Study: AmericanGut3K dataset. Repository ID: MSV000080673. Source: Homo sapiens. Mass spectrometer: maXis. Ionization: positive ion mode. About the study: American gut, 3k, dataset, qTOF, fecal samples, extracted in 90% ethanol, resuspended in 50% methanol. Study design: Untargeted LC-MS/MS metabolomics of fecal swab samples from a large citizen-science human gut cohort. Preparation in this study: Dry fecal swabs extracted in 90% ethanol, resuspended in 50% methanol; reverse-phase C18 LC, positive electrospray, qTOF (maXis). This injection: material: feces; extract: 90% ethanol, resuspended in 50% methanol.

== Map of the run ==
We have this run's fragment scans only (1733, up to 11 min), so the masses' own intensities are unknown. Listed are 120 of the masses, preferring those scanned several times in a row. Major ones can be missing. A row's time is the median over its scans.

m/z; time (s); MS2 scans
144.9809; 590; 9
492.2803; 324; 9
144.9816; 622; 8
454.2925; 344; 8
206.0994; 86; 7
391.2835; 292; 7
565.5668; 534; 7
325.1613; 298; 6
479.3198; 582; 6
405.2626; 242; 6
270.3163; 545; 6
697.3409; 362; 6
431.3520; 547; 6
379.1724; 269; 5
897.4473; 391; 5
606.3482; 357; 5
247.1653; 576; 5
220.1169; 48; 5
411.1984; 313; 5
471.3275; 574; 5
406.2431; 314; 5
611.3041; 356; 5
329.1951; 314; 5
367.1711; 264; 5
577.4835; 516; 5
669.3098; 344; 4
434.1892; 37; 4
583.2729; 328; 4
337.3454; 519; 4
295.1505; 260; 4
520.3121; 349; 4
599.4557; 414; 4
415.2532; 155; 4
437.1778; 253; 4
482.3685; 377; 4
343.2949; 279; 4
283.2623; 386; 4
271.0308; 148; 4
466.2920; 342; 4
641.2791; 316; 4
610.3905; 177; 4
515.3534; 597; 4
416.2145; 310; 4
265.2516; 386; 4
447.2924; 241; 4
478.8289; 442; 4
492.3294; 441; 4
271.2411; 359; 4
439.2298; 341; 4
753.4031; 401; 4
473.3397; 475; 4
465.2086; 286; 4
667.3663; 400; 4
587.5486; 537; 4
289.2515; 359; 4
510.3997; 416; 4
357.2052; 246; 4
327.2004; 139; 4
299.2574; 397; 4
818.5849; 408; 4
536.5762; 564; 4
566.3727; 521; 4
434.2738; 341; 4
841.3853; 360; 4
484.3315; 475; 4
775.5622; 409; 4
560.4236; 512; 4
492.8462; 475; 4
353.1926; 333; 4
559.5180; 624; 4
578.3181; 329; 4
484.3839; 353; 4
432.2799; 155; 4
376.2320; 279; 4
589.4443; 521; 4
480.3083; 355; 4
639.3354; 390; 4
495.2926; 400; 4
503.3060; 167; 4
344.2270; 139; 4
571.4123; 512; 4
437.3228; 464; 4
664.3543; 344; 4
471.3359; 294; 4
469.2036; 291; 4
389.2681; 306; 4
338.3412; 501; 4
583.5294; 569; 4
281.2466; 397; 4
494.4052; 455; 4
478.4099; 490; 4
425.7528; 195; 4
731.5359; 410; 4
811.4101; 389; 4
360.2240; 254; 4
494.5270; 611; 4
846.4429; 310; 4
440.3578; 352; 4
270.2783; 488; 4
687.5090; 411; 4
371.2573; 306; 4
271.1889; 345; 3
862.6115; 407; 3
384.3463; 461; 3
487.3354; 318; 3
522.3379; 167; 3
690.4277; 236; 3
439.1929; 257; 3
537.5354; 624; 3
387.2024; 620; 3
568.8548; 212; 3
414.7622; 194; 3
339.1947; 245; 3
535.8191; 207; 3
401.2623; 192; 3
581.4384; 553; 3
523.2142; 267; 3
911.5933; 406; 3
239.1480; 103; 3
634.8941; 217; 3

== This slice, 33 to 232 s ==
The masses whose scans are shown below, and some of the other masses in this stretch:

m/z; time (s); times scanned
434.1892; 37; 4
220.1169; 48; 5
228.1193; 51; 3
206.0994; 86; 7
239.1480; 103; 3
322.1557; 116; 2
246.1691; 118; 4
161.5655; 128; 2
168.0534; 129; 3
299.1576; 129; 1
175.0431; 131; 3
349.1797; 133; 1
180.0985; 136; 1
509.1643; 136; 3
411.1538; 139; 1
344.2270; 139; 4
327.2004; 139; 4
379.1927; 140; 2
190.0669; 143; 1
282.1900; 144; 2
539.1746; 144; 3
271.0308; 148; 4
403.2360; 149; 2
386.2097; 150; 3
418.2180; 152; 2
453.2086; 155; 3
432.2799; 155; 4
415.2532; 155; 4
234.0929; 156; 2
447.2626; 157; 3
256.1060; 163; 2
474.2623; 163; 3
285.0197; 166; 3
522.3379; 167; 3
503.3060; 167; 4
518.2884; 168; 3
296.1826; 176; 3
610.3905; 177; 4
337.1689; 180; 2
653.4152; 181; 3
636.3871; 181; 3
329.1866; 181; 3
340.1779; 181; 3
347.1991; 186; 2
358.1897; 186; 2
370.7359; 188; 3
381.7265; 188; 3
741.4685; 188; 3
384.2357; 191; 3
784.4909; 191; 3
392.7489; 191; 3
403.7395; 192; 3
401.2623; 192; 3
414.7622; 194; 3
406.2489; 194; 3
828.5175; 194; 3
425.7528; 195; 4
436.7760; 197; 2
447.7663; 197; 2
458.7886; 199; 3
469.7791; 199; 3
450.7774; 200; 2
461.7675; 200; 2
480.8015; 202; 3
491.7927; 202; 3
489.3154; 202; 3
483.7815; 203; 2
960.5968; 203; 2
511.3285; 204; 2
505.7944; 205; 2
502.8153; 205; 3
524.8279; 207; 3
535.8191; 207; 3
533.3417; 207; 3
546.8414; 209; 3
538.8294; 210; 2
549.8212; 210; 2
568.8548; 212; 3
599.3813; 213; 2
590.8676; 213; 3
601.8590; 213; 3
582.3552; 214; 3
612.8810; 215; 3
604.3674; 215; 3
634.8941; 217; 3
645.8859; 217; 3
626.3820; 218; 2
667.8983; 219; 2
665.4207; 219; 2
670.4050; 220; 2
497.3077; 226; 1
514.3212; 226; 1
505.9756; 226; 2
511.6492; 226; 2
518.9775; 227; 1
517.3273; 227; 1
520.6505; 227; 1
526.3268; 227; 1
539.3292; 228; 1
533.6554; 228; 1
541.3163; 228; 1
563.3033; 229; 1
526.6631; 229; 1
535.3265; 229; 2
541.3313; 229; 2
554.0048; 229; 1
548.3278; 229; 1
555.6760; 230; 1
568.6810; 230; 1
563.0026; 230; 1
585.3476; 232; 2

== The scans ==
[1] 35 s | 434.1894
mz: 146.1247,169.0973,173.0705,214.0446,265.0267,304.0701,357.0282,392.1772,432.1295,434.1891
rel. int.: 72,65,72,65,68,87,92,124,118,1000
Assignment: Ion formula probably C25H28N3O2S+. A better scan would help confirm this.

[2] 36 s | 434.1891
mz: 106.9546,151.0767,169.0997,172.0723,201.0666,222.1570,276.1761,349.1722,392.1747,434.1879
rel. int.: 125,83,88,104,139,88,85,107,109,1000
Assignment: Ion formula probably C25H28N3O2S+. A better scan would help confirm this.

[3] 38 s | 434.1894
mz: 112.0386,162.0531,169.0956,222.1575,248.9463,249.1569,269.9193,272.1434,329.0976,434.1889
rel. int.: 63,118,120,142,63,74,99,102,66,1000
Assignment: Ion formula probably C25H28N3O2S+. A better scan would help confirm this.

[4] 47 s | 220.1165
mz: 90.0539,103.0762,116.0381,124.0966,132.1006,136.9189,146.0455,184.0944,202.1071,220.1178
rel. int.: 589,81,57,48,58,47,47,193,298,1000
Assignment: [M+H]+ of C9H17NO5, probably pantothenic acid, CC(C)(CO)C(O)C(=O)NCCC(=O)O. A better scan would help confirm this. Estimated probability 0.85.
Assigned peaks: 220.1178 C9H18NO5+ precursor | 202.1071 C9H16NO4+ (H2O lost) | 146.0455 C5H8NO4+ (*C(O)C(=O)NCCC(=O)O) | 132.1006 C6H14NO2+ (C3H4O3 lost) | 90.0539 C3H8NO2+
Ranked candidates for C9H17NO5 [M+H]+: pantothenic acid, CC(C)(CO)C(O)C(=O)NCCC(=O)O 85% | something else 15%

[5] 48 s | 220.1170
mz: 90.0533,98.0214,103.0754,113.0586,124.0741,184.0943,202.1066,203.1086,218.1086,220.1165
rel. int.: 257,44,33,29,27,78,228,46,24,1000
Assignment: The ion is C9H18NO5+. A better scan would help confirm this.

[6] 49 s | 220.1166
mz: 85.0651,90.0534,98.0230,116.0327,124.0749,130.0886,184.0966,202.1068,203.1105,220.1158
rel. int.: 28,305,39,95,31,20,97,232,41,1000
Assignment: Losses from the precursor: H2O to 202.1068. Low-mass fragments fit 85.0651 C5H9O+.

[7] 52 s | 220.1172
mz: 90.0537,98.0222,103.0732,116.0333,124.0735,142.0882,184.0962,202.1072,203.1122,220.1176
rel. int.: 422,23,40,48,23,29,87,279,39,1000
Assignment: [M+H]+ of C9H17NO5, probably pantothenic acid, CC(C)(CO)C(O)C(=O)NCCC(=O)O. A better scan would help confirm this. Estimated probability 0.86.
Assigned peaks: 220.1176 C9H18NO5+ precursor | 202.1072 C9H16NO4+ (H2O lost) | 184.0962 C9H14NO3+ (2 H2O lost) | 116.0333 C4H6NO3+ (*C(=O)NCCC(=O)O) | 90.0537 C3H8NO2+
Ranked candidates for C9H17NO5 [M+H]+: pantothenic acid, CC(C)(CO)C(O)C(=O)NCCC(=O)O 86% | something else 14%

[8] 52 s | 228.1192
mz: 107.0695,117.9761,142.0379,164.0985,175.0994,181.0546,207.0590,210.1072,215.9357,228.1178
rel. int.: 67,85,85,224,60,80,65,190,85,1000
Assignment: Losses from the precursor: H2O to 210.1072. Low-mass fragments fit 107.0695 C4H11O3+.

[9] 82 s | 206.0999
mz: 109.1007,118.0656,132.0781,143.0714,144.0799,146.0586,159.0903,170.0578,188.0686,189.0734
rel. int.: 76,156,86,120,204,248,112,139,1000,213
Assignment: Low-mass fragments fit 144.0799 C10H10N+, 118.0656 C8H8N+.

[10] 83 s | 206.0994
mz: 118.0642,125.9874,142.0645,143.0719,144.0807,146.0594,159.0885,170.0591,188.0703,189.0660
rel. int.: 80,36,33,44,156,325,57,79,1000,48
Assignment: Low-mass fragments fit 144.0807 C10H10N+, 118.0642 C8H8N+.

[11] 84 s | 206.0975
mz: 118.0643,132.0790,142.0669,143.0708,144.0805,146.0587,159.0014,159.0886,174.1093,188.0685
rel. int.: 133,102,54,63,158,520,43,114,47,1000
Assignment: Low-mass fragments fit 118.0643 C8H8N+.

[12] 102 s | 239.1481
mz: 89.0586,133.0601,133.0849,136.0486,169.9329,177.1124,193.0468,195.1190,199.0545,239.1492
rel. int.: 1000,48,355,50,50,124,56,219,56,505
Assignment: [M+H]+ of C10H22O6, probably pentaethylene glycol, OCCOCCOCCOCCOCCO. Estimated probability 0.86. Likely class: Organooxygen compounds. A better scan would help confirm this.
Assigned peaks: 239.1492 C10H23O6+ precursor | 133.0849 C6H13O3+ (*CCOCCOCCO) | 89.0586 C4H9O2+ (*CCOCCO)
Ranked candidates for C10H22O6 [M+H]+: pentaethylene glycol, OCCOCCOCCOCCOCCO 86% | something else 14%

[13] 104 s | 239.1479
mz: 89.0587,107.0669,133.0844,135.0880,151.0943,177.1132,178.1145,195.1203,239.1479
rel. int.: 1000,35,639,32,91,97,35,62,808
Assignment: [M+H]+ of C10H22O6, probably pentaethylene glycol, OCCOCCOCCOCCOCCO. Estimated probability 0.85. Likely class: Organooxygen compounds. A better scan would help confirm this.
Assigned peaks: 239.1479 C10H23O6+ precursor | 89.0587 C4H9O2+ (*CCOCCO)
Ranked candidates for C10H22O6 [M+H]+: pentaethylene glycol, OCCOCCOCCOCCOCCO 85% | something else 15%

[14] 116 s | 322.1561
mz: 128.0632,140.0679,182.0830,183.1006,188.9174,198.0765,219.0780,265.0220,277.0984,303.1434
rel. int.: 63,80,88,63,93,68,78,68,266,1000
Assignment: Ion formula probably C19H20N3O2+. A better scan would help confirm this.

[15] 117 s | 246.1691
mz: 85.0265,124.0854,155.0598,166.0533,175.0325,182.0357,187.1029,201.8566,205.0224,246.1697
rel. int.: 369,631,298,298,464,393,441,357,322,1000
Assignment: Ion formula probably C12H24NO4+. A better scan would help confirm this.

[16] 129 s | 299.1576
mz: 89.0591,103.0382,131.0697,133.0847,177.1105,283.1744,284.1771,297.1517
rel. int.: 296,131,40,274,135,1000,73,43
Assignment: Low-mass fragments fit 103.0382 C4H7O3+, 89.0591 C4H9O2+.

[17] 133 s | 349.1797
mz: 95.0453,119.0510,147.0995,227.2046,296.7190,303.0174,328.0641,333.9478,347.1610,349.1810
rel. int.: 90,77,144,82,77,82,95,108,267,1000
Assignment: Ion formula probably C14H26N3O7+. What was isolated is the M+1 isotope of that ion.

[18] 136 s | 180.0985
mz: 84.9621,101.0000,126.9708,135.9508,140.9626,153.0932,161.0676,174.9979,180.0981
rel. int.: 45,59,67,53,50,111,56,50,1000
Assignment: Ion formula probably C8H15NNaO2+. A better scan would help confirm this.

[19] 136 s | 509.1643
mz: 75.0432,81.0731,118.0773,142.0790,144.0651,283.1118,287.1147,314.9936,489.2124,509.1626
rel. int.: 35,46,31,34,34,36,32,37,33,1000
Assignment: Ion formula probably C22H30NaO12+. A better scan would help confirm this.

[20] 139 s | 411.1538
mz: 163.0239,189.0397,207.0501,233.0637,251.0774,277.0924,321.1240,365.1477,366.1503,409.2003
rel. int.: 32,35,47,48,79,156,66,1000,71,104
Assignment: C22H23N2O6+; most likely C22H22N2O6 as [M+H]+. No structure assigned. A better scan would help confirm this. Estimated probability 0.73.
Assigned peaks: 365.1477 C21H21N2O4+ (CH2O2 lost) | 321.1240 C19H17N2O3+ (C3H6O3 lost) | 277.0924 C14H15NO5+•
Ranked candidates for C22H22N2O6 [M+H]+: COc1cccc(C2NC(Cc3ccccc3)(C(=O)O)C3C(=O)N(C)C(=O)C23)c1O 14% | CCC1(C(=O)O)NC(c2cccc(OC)c2O)C2C(=O)N(c3ccccc3)C(=O)C21 13% | COc1cccc(C2NC(C)(C(=O)O)C3C(=O)N(Cc4ccccc4)C(=O)C23)c1O 3% | COc1ccc(C2NC(C)(C(=O)O)C3C(=O)N(Cc4ccccc4)C(=O)C23)c(O)c1 3% | something else 67%

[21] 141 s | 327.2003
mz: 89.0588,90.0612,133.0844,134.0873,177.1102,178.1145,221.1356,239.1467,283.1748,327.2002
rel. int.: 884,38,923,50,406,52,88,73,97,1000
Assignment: Ion formula probably C14H31O8+. A better scan would help confirm this.

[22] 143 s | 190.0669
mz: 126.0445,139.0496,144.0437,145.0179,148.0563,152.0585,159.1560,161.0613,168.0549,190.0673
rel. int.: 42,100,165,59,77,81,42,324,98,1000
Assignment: Losses from the precursor: C2H2O to 148.0563.

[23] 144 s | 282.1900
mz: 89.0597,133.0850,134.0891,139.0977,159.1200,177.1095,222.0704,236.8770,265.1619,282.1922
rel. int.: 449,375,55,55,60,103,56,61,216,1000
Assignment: The ion is C12H28NO6+. A better scan would help confirm this.

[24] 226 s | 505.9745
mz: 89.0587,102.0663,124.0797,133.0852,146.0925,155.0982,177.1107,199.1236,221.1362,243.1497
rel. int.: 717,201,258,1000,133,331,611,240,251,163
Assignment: Low-mass fragments fit 89.0587 C4H9O2+.

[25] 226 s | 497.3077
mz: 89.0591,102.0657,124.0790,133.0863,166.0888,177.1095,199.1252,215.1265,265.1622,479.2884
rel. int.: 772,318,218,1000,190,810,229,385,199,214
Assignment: Ion formula probably C27H45O8+. A better scan would help confirm this. Estimated probability 0.65.
Assigned peaks: 215.1265 C11H19O4+

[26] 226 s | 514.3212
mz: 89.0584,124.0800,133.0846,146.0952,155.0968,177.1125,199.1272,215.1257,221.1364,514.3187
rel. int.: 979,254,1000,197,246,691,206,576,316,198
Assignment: C23H48NO11+; most likely C23H44O11 as [M+NH4]+. No structure assigned. Estimated probability 0.90.
Assigned peaks: 514.3187 C23H48NO11+ precursor | 221.1364 C10H21O5+ | 133.0846 C6H13O3+
Ranked candidates for C23H44O11 [M+NH4]+: O=C(O)CCCCCCCC(=O)OCCOCCOCCOCCOCCOCCOCCO (in silico) 18% | something else 82%

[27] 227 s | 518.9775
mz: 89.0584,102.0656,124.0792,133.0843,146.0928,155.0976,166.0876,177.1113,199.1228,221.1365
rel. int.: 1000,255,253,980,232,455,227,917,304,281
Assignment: Low-mass fragments fit 102.0656 C3H8N3O+.

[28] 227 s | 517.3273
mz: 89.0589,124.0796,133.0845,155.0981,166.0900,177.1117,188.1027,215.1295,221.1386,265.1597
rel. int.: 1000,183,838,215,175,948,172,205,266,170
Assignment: Ion formula probably C27H50O7P+. A better scan would help confirm this. Estimated probability 0.75.
Assigned peaks: 265.1597 C19H21O+

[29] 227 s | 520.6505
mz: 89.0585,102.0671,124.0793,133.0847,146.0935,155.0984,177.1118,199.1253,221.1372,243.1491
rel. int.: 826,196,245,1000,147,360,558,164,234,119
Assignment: Low-mass fragments fit 89.0585 C4H9O2+.

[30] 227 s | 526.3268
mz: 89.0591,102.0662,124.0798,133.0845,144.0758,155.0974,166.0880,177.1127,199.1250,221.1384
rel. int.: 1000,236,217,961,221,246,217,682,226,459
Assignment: Low-mass fragments fit 144.0758 C5H10N3O2+, 89.0591 C4H9O2+.

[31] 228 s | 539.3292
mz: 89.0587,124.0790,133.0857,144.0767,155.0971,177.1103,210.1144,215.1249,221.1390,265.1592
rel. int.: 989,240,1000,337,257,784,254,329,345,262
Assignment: Low-mass fragments fit 89.0587 C4H9O2+.

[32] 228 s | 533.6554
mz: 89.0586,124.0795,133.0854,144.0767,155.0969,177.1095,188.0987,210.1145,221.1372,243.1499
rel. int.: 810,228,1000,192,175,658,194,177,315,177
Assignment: Low-mass fragments fit 89.0586 C4H9O2+.

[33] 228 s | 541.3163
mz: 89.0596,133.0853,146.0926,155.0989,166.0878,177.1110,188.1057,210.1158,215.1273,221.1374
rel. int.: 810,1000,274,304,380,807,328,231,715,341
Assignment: Low-mass fragments fit 89.0596 C4H9O2+.

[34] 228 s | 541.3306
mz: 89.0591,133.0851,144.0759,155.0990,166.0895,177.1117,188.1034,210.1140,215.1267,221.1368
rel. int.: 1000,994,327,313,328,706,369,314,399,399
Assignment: Ion formula probably C27H50NaO9+. The call may need more than this one scan. Estimated probability 0.61.
Assigned peaks: 221.1368 C10H21O5+ | 215.1267 C11H19O4+ | 133.0851 C6H13O3+ | 89.0591 C4H9O2+
Ranked candidates for C27H50O9 [M+Na]+: CCCCCCCCC(CC(=O)O)OC(=O)CC(CCCCCCC)OC1OC(C)C(O)C(O)C1O (in silico) 8% | CCCCCCCC(CC(=O)OC)OC(=O)CC(CCCCCCC)OC1OC(C)C(O)C(O)C1O (in silico) 3% | something else 89%

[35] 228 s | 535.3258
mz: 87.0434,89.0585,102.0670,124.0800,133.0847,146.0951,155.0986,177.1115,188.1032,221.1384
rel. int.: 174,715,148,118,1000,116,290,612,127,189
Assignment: Low-mass fragments fit 89.0585 C4H9O2+, 87.0434 C4H7O2+.

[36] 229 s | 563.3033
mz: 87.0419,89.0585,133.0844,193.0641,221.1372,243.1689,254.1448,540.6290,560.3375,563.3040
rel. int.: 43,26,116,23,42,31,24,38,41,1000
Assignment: Ion formula probably C27H47O12+. A better scan would help confirm this.

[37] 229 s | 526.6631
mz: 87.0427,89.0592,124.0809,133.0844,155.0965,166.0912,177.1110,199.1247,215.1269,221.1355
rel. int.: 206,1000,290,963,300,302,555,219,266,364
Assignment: Low-mass fragments fit 89.0592 C4H9O2+.

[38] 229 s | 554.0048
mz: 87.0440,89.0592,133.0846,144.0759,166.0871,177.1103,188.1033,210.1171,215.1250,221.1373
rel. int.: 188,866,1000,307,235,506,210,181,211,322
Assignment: Low-mass fragments fit 144.0759 C5H10N3O2+, 89.0592 C4H9O2+, 87.0440 C4H7O2+.

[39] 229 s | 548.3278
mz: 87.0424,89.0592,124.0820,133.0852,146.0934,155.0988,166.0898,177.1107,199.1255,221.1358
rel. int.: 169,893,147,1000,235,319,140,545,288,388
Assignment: Tentatively O=C(O)CCOCCOCCOCCOCCOCCOCCOCCOCCOCCOCCO (C23H46O13, [M+NH4]+). A better scan would help confirm this. Estimated probability 0.51.
Assigned peaks: 133.0852 C6H13O3+ | 89.0592 C4H9O2+
Ranked candidates for C23H46O13 [M+NH4]+: O=C(O)CCOCCOCCOCCOCCOCCOCCOCCOCCOCCOCCO 51% | something else 49%

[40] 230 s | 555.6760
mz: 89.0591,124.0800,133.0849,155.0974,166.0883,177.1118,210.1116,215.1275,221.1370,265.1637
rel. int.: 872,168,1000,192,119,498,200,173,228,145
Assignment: Low-mass fragments fit 89.0591 C4H9O2+.

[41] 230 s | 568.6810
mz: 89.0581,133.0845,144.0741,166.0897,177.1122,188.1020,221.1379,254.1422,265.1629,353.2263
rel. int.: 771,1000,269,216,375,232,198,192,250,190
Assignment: Unassigned.

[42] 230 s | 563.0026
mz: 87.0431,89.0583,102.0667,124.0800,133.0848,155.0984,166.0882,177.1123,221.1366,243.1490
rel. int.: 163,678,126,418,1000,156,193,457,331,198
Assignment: Low-mass fragments fit 87.0431 C4H7O2+.

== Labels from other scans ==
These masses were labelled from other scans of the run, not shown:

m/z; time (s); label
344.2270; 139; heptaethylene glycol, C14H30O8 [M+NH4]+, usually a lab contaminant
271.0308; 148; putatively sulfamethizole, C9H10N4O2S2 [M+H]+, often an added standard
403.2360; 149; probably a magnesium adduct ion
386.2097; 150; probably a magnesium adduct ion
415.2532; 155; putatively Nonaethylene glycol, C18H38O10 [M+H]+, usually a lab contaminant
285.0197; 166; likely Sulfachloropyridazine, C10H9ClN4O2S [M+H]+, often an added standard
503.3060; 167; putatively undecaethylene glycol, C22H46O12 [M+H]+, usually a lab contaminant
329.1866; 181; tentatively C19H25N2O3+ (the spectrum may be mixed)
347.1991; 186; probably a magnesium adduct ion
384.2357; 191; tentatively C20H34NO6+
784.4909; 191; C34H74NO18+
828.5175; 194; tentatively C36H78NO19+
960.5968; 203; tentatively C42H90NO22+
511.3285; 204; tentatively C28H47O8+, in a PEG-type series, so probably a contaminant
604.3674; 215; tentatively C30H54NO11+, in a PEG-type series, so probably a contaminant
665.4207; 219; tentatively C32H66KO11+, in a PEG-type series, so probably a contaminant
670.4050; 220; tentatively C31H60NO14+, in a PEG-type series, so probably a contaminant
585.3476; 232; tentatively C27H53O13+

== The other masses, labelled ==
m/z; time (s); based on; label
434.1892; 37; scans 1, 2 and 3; tentatively C25H28N3O2S+
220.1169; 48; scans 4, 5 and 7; likely pantothenic acid, C9H17NO5 [M+H]+
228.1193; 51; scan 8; no label
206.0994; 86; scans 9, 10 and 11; no label
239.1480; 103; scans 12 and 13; likely pentaethylene glycol, C10H22O6 [M+H]+, usually a lab contaminant
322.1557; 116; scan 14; tentatively C19H20N3O2+
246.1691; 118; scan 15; tentatively C12H24NO4+
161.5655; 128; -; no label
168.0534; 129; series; probably a PEG-type polymer or detergent, one of a series 44.026 Da apart in neutral mass
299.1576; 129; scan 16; no label
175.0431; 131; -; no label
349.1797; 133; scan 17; perhaps an isotope peak of C14H26N3O7+
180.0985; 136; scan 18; tentatively C8H15NNaO2+
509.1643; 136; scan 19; tentatively C22H30NaO12+
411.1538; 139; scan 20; probably C22H22N2O6 [M+H]+
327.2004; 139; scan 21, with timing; probably [M+H]+ of the molecule that gives 344.2270 (heptaethylene glycol), usually a lab contaminant
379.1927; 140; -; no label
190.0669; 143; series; probably a PEG-type polymer or detergent, one of a series 44.026 Da apart in neutral mass
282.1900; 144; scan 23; probably C12H28NO6+
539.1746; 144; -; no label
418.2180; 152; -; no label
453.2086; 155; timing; probably [M+K]+ of the molecule that gives 415.2532 (putatively Nonaethylene glycol), usually a lab contaminant
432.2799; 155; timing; probably [M+NH4]+ of the molecule that gives 415.2532 (putatively Nonaethylene glycol), usually a lab contaminant
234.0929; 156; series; probably a PEG-type polymer or detergent, one of a series 44.026 Da apart in neutral mass
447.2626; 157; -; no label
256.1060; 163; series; probably a PEG-type polymer or detergent, one of a series 44.026 Da apart in neutral mass
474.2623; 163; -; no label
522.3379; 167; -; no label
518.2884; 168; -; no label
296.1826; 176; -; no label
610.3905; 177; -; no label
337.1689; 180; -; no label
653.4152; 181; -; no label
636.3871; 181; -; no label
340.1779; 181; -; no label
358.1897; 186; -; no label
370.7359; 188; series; probably a PEG-type polymer or detergent, one of a series 44.026 Da apart in neutral mass
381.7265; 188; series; probably a PEG-type polymer or detergent, one of a series 44.026 Da apart in neutral mass
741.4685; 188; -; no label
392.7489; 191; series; probably a PEG-type polymer or detergent, one of a series 44.026 Da apart in neutral mass
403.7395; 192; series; probably a PEG-type polymer or detergent, one of a series 44.026 Da apart in neutral mass
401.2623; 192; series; probably a PEG-type polymer or detergent, one of a series 44.026 Da apart in neutral mass
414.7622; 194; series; probably a PEG-type polymer or detergent, one of a series 44.026 Da apart in neutral mass
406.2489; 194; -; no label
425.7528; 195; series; probably a PEG-type polymer or detergent, one of a series 44.026 Da apart in neutral mass
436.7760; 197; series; probably a PEG-type polymer or detergent, one of a series 44.026 Da apart in neutral mass
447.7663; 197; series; probably a PEG-type polymer or detergent, one of a series 44.026 Da apart in neutral mass
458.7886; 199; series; probably a PEG-type polymer or detergent, one of a series 44.026 Da apart in neutral mass
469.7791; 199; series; probably a PEG-type polymer or detergent, one of a series 44.026 Da apart in neutral mass
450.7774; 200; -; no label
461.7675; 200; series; probably a PEG-type polymer or detergent, one of a series 44.026 Da apart in neutral mass
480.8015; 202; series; probably a PEG-type polymer or detergent, one of a series 44.026 Da apart in neutral mass
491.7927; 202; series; probably a PEG-type polymer or detergent, one of a series 44.026 Da apart in neutral mass
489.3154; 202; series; probably a PEG-type polymer or detergent, one of a series 44.026 Da apart in neutral mass
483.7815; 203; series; probably a PEG-type polymer or detergent, one of a series 44.026 Da apart in neutral mass
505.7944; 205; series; probably a PEG-type polymer or detergent, one of a series 44.026 Da apart in neutral mass
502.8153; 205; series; probably a PEG-type polymer or detergent, one of a series 44.026 Da apart in neutral mass
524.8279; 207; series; probably a PEG-type polymer or detergent, one of a series 44.026 Da apart in neutral mass
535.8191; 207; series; probably a PEG-type polymer or detergent, one of a series 44.026 Da apart in neutral mass
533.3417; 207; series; probably a PEG-type polymer or detergent, one of a series 44.026 Da apart in neutral mass
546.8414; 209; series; probably a PEG-type polymer or detergent, one of a series 44.026 Da apart in neutral mass
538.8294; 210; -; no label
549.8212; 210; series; probably a PEG-type polymer or detergent, one of a series 44.026 Da apart in neutral mass
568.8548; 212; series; probably a PEG-type polymer or detergent, one of a series 44.026 Da apart in neutral mass
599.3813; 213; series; probably a PEG-type polymer or detergent, one of a series 44.026 Da apart in neutral mass
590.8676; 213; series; probably a PEG-type polymer or detergent, one of a series 44.026 Da apart in neutral mass
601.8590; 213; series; probably a PEG-type polymer or detergent, one of a series 44.026 Da apart in neutral mass
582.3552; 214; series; probably a PEG-type polymer or detergent, one of a series 44.026 Da apart in neutral mass
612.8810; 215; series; probably a PEG-type polymer or detergent, one of a series 44.026 Da apart in neutral mass
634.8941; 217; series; probably a PEG-type polymer or detergent, one of a series 44.026 Da apart in neutral mass
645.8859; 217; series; probably a PEG-type polymer or detergent, one of a series 44.026 Da apart in neutral mass
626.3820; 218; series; probably a PEG-type polymer or detergent, one of a series 44.026 Da apart in neutral mass
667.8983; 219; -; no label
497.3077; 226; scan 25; tentatively C27H45O8+
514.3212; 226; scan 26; probably C23H44O11 [M+NH4]+
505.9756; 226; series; probably a PEG-type polymer or detergent, one of a series 44.026 Da apart in neutral mass
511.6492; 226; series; probably a PEG-type polymer or detergent, one of a series 44.026 Da apart in neutral mass
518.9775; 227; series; probably a PEG-type polymer or detergent, one of a series 44.026 Da apart in neutral mass
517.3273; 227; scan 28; tentatively C27H50O7P+
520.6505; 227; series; probably a PEG-type polymer or detergent, one of a series 44.026 Da apart in neutral mass
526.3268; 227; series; probably a PEG-type polymer or detergent, one of a series 44.026 Da apart in neutral mass
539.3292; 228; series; probably a PEG-type polymer or detergent, one of a series 44.026 Da apart in neutral mass
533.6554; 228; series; probably a PEG-type polymer or detergent, one of a series 44.026 Da apart in neutral mass
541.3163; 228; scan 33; no label
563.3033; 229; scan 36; tentatively C27H47O12+
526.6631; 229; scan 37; no label
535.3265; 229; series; probably a PEG-type polymer or detergent, one of a series 44.026 Da apart in neutral mass
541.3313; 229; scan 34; tentatively C27H50NaO9+
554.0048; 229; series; probably a PEG-type polymer or detergent, one of a series 44.026 Da apart in neutral mass
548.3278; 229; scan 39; tentatively O=C(O)CCOCCOCCOCCOCCOCCOCCOCCOCCOCCOCCO, C23H46O13 [M+NH4]+, usually a lab contaminant
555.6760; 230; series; probably a PEG-type polymer or detergent, one of a series 44.026 Da apart in neutral mass
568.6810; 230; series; probably a PEG-type polymer or detergent, one of a series 44.026 Da apart in neutral mass
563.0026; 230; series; probably a PEG-type polymer or detergent, one of a series 44.026 Da apart in neutral mass

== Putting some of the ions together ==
- At 139 s, 2 masses probably come from one molecule, heptaethylene glycol (C14H30O8), usually a lab contaminant: 344.2270 [M+NH4]+ and 327.2004 [M+H]+.
- At 155 s, 3 masses probably come from one molecule, putatively Nonaethylene glycol (C18H38O10), usually a lab contaminant: 415.2532 [M+H]+, 432.2799 [M+NH4]+ and 453.2086 [M+K]+.